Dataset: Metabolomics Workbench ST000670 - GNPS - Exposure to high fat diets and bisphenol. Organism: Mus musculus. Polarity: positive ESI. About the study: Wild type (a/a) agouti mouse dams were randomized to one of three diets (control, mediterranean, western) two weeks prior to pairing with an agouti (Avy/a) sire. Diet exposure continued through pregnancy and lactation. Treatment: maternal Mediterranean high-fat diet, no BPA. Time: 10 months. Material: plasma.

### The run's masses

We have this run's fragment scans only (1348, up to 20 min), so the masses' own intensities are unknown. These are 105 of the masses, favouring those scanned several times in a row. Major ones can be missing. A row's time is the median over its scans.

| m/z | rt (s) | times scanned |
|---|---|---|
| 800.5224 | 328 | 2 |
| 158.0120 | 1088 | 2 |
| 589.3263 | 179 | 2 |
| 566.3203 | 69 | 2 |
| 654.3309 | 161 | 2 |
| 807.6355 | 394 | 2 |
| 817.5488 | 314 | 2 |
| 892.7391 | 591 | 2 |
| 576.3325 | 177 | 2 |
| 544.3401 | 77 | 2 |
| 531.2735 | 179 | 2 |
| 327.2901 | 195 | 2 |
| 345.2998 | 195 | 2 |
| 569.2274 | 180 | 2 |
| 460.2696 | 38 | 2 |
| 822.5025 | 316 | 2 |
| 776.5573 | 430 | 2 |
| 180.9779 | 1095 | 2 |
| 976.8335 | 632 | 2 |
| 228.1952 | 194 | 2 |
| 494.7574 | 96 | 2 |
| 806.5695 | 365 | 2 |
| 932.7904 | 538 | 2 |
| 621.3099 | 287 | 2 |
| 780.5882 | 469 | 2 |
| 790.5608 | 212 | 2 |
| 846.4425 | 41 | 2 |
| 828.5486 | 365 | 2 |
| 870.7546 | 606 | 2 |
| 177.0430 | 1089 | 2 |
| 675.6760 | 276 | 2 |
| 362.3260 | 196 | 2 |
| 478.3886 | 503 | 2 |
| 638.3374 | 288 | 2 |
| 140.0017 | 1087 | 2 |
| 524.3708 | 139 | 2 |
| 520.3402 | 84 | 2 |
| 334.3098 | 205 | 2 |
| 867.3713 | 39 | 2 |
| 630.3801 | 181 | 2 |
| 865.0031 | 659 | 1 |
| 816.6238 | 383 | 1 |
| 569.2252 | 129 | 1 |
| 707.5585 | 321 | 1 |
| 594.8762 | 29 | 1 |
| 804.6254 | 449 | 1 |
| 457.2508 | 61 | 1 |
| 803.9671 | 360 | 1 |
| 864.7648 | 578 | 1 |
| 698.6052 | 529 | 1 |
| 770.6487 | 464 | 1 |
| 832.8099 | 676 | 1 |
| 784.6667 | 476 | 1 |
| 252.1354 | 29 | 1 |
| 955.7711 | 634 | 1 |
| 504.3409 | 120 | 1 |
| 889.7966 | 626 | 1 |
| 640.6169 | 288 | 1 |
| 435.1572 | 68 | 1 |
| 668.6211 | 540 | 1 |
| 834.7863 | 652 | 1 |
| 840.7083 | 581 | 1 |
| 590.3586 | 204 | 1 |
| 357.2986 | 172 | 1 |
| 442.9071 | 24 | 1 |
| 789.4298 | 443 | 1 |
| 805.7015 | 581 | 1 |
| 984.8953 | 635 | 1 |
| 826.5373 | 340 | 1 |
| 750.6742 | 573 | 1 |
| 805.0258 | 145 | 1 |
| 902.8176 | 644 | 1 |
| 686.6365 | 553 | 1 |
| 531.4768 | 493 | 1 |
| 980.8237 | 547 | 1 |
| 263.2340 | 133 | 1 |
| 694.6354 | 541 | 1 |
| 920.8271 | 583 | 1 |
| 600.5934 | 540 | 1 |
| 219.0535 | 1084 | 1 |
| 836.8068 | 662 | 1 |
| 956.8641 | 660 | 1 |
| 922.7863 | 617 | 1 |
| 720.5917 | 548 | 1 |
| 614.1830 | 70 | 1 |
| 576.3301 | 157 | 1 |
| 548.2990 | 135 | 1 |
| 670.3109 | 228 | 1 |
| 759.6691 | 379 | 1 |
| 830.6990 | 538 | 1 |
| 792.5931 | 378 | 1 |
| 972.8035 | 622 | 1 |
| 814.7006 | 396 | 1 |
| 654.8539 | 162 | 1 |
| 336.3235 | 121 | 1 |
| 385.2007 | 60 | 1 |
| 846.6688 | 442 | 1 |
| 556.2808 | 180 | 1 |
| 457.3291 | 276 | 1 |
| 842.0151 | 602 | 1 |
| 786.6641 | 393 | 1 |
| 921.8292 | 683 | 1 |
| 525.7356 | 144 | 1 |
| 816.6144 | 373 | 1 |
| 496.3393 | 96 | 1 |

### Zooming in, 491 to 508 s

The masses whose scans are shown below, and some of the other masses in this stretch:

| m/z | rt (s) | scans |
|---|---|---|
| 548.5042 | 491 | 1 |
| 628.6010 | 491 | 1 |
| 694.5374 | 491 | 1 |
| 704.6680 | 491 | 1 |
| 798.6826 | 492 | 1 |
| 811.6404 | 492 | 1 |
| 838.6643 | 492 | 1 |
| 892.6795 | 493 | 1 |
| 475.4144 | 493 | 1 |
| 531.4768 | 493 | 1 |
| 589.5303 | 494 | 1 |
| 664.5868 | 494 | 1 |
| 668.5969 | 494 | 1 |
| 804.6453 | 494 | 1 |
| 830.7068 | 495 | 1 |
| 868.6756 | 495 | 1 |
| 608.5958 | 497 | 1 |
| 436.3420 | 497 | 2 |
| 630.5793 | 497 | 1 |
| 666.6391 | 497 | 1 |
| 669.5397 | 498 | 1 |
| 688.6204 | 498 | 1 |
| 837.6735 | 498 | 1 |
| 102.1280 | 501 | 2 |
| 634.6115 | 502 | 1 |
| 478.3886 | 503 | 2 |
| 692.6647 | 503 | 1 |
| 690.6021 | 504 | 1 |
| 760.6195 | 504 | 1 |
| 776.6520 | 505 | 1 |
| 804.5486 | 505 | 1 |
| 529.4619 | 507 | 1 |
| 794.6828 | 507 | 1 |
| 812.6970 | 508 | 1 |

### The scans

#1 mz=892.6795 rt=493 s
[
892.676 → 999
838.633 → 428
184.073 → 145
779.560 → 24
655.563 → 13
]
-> Probably PC 44:5, C52H94NO8P, as [M+H]+. This scan alone may not settle the call.
Peak assignments:
  184.073: C5H15NO4P+
  779.560: C45H80O8P+
  838.633: C48H89NO8P+ (C4H6 lost)
  892.676: precursor

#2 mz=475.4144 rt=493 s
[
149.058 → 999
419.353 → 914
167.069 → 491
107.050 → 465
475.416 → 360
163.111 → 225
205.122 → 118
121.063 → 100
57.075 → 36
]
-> The ion is C31H55O3+. This scan alone may not settle the call.

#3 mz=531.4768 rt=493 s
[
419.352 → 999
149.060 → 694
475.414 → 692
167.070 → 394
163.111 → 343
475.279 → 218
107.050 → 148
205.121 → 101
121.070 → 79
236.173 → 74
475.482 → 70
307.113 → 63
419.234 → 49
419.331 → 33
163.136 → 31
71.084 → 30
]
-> Likely Irganox 1076, CCCCCCCCCCCCCCCCCCOC(=O)CCc1cc(C(C)(C)C)c(O)c(C(C)(C)C)c1 or a close isomer (C35H62O3, [M+H]+). Likely class: Fatty Acyls.
Peak assignments:
  149.060: C9H9O2+
  163.111: C11H15O+
  167.070: C9H11O3+
  205.121: C13H17O2+
  419.352: C27H47O3+
  475.414: C31H55O3+ (C4H8 lost)

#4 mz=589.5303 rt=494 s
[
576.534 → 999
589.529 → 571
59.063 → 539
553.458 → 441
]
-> The ion is C37H69N2O3+. This ion alone may not settle the call. Some main peaks are unassigned, so the spectrum may be mixed.

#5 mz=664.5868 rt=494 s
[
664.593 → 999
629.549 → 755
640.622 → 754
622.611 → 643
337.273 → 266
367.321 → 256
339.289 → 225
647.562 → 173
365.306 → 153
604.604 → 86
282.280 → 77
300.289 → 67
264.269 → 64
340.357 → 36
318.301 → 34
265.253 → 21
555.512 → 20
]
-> Level 3: DG 38:3 | C41H74O5 | [M+NH4]+. Sum composition; the individual chains are not resolved.
Peak assignments:
  264.269: C18H34N+
  282.280: C18H36NO+
  300.289: C18H38NO2+
  318.301: C18H40NO3+
  337.273: C21H37O3+
  339.289: C21H39O3+
  340.357: C22H46NO+
  365.306: C23H41O3+
  367.321: C23H43O3+
  629.549: C41H73O4+ (H2O + NH3 lost)
  647.562: C41H75O5+ (NH3 lost)
  664.593: precursor

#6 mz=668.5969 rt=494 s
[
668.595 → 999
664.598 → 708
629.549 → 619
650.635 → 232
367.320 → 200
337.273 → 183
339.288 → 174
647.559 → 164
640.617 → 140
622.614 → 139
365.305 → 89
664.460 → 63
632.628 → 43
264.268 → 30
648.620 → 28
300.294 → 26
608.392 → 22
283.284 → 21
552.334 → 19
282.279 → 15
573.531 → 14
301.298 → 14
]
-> The ion is C42H79NNaO3+. This scan alone may not settle the call.

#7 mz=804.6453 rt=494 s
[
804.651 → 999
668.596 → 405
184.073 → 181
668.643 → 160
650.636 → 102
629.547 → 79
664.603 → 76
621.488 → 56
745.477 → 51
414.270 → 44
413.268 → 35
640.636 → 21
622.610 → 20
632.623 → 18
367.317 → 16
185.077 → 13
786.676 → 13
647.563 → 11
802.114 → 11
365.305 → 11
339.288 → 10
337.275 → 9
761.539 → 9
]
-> Tentatively the lipid PC 37:0 (C45H90NO8P, [M+H]+). This scan alone may not settle the call.
Peak assignments:
  184.073: C5H15NO4P+
  621.488: C34H70O7P+
  622.610: C40H80NO3+
  664.603: C38H83NO5P+
  668.596: C44H78NO3+
  804.651: precursor

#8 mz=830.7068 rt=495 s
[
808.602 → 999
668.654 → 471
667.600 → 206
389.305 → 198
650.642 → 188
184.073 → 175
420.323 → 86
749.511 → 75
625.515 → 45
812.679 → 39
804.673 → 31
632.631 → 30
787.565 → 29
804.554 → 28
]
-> The ion is C48H96NO9+.
Peak assignments:
  389.305: C25H41O3+
  650.642: C42H84NO3+
  667.600: C45H79O3+
  668.654: C42H86NO4+

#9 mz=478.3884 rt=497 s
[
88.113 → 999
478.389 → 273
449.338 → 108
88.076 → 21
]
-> Tentative composition C29H52NO4+. This scan alone may not settle the call.

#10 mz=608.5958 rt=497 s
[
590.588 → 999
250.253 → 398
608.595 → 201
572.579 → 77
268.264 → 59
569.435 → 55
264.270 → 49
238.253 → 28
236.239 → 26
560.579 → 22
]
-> The ion is C39H78NO3+. Likely class: Sphingolipids.
Peak assignments:
  250.253: C17H32N+
  264.270: C18H34N+
  268.264: C17H34NO+
  572.579: C39H74NO+ (2 H2O lost)
  590.588: C39H76NO2+ (H2O lost)
  608.595: precursor

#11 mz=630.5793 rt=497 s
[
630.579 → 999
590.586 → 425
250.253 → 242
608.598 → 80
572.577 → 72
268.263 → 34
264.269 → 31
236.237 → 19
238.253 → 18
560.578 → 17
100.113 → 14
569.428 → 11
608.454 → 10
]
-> C39H77NNaO3+; most likely C39H77NO3 as [M+Na]+. No structure assigned. Likely class: Sphingolipids.
Peak assignments:
  236.237: C16H30N+
  238.253: C16H32N+
  250.253: C17H32N+
  264.269: C18H34N+
  268.263: C17H34NO+
  630.579: precursor

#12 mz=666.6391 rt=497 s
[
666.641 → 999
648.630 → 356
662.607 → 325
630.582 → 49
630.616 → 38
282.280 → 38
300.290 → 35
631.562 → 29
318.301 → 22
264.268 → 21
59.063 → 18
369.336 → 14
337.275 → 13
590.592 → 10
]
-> [M+H]+ of Cer 42:1;O3, C42H83NO4.
Peak assignments:
  264.268: C18H34N+
  282.280: C18H36NO+
  300.290: C18H38NO2+
  318.301: C18H40NO3+
  630.616: C42H80NO2+ (2 H2O lost)
  648.630: C42H82NO3+ (H2O lost)
  666.641: precursor

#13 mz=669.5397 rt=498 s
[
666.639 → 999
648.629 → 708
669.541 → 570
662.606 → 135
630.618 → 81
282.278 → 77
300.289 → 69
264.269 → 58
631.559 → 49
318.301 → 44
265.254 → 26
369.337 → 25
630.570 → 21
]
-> Comes out with scan 5, and together they fit one molecule, C41H74O5, as [M+NH4]+ there and [M+Na]+ here. The ion is then C41H74NaO5+.

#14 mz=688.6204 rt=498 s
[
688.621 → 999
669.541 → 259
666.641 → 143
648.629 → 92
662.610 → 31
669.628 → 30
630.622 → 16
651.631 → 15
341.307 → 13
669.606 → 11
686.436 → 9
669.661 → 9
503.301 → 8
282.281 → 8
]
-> Comes out with scan 12, and together they fit one molecule, C42H83NO4, as [M+H]+ there and [M+Na]+ here. That would make the ion C42H83NNaO4+.

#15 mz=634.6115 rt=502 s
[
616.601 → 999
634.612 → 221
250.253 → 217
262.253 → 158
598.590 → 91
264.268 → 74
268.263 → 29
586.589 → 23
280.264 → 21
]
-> The ion is C41H80NO3+.
Peak assignments:
  250.253: C17H32N+
  262.253: C18H32N+
  264.268: C18H34N+
  598.590: C41H76NO+ (2 H2O lost)
  616.601: C41H78NO2+ (H2O lost)
  634.612: precursor

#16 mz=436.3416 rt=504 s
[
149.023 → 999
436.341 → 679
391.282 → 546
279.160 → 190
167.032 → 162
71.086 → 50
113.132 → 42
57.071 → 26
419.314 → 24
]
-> C26H46NO4+; most likely C26H42O4 as [M+NH4]+. No structure assigned. Likely class: Benzene and substituted derivatives. This scan alone may not settle the call.
Peak assignments:
  71.086: C5H11+
  113.132: C8H17+
  149.023: C8H5O3+
  279.160: C16H23O4+
  391.282: C24H39O4+ (C2H7N lost)
  436.341: precursor

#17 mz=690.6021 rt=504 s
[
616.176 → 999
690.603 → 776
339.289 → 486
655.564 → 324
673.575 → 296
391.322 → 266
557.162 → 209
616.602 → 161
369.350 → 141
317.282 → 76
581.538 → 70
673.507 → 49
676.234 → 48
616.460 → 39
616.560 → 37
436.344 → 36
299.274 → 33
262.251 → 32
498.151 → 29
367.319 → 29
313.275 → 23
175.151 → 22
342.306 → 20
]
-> diacylglycerol; DG 18:1_22:3; C43H76O5; [M+NH4]+. Double-bond positions are not determined.
Peak assignments:
  317.282: C22H37O+
  339.289: C21H39O3+
  369.350: C27H45+
  391.322: C25H43O3+
  616.602: C41H78NO2+ (C2H2O3 lost)
  655.564: C43H75O4+ (H2O + NH3 lost)
  673.575: C43H77O5+ (NH3 lost)
  690.603: precursor

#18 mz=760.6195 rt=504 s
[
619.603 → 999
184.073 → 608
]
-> Tentative composition C43H87NO7P+. Likely class: Glycerophospholipids.
Peak assignments:
  184.073: C5H15NO4P+
  619.603: C41H79O3+

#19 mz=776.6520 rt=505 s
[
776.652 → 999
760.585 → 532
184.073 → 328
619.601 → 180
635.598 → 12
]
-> Tentative composition C44H91NO7P+.

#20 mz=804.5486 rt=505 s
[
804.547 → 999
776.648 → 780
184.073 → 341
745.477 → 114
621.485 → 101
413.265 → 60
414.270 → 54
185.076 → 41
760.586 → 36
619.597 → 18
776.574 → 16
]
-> Tentative composition C44H80NNaO8P+. This ion alone may not settle the call.

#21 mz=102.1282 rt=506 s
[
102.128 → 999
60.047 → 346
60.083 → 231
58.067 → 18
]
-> Tentative composition C6H16N+.

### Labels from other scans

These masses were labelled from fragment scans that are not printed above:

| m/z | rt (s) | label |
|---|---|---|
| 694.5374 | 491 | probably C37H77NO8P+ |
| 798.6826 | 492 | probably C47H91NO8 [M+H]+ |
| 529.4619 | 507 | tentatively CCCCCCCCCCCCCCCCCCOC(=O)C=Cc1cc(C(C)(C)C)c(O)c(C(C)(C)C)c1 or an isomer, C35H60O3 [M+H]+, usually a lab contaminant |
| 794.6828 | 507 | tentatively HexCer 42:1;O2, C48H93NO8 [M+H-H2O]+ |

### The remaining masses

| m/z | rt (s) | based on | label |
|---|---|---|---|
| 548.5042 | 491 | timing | probably [M+NH4]+ of the molecule that gives 531.4768 (likely Irganox 1076 or an isomer), usually a lab contaminant |
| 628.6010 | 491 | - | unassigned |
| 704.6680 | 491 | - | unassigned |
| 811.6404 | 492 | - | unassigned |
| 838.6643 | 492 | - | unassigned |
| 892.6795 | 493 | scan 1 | likely PC 44:5, C52H94NO8P [M+H]+ |
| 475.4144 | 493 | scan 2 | probably C31H55O3+ |
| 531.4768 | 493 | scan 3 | likely Irganox 1076 or an isomer, C35H62O3 [M+H]+, usually a lab contaminant |
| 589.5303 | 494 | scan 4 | probably C37H69N2O3+ (the spectrum may be mixed) |
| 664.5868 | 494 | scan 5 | DG 38:3, C41H74O5 [M+NH4]+ |
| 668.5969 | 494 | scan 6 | probably C42H79NNaO3+ |
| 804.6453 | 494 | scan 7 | tentatively PC 37:0, C45H90NO8P [M+H]+ |
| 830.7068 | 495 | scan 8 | C48H96NO9+ |
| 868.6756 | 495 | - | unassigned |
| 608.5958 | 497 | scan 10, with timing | probably [M+H]+ of the molecule that gives 630.5793 (C39H77NO3) |
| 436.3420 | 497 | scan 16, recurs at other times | probably C26H42O4 [M+NH4]+ (perhaps background, or a peak's tail) |
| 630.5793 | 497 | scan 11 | probably C39H77NO3 [M+Na]+ |
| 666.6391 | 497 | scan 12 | Cer 42:1;O3, C42H83NO4 [M+H]+ |
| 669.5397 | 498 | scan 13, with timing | probably [M+Na]+ of the molecule that gives 664.5868 (DG 38:3) |
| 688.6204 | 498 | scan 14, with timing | probably [M+Na]+ of the molecule that gives 666.6391 (Cer 42:1;O3) |
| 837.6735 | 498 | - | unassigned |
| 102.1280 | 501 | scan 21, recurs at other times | tentatively C6H16N+ (perhaps background, or a peak's tail) |
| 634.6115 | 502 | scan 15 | C41H80NO3+ |
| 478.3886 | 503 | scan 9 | tentatively C29H52NO4+ |
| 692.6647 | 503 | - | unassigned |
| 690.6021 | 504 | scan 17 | DG 18:1_22:3, C43H76O5 [M+NH4]+ |
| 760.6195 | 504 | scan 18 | tentatively C43H87NO7P+ |
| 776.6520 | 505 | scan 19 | tentatively C44H91NO7P+ |
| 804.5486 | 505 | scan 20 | tentatively C44H80NNaO8P+ |
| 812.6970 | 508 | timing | probably [M+H]+ of the molecule that gives 794.6828 (tentatively HexCer 42:1;O2) |

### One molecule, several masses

- At 493 s, 2 masses probably come from one molecule, likely Irganox 1076 or an isomer (C35H62O3), usually a lab contaminant: 531.4768 [M+H]+ and 548.5042 [M+NH4]+.
- At 494 s, 2 masses probably come from one molecule, DG 38:3 (C41H74O5): 664.5868 [M+NH4]+ and 669.5397 [M+Na]+.
- At 497 s, 2 masses probably come from one molecule, C39H77NO3: 630.5793 [M+Na]+ and 608.5958 [M+H]+.
- At 497 s, 2 masses probably come from one molecule, Cer 42:1;O3 (C42H83NO4): 666.6391 [M+H]+ and 688.6204 [M+Na]+.
- At 507 s, 2 masses probably come from one molecule, tentatively HexCer 42:1;O2 (C48H93NO8): 794.6828 [M+H-H2O]+ and 812.6970 [M+H]+.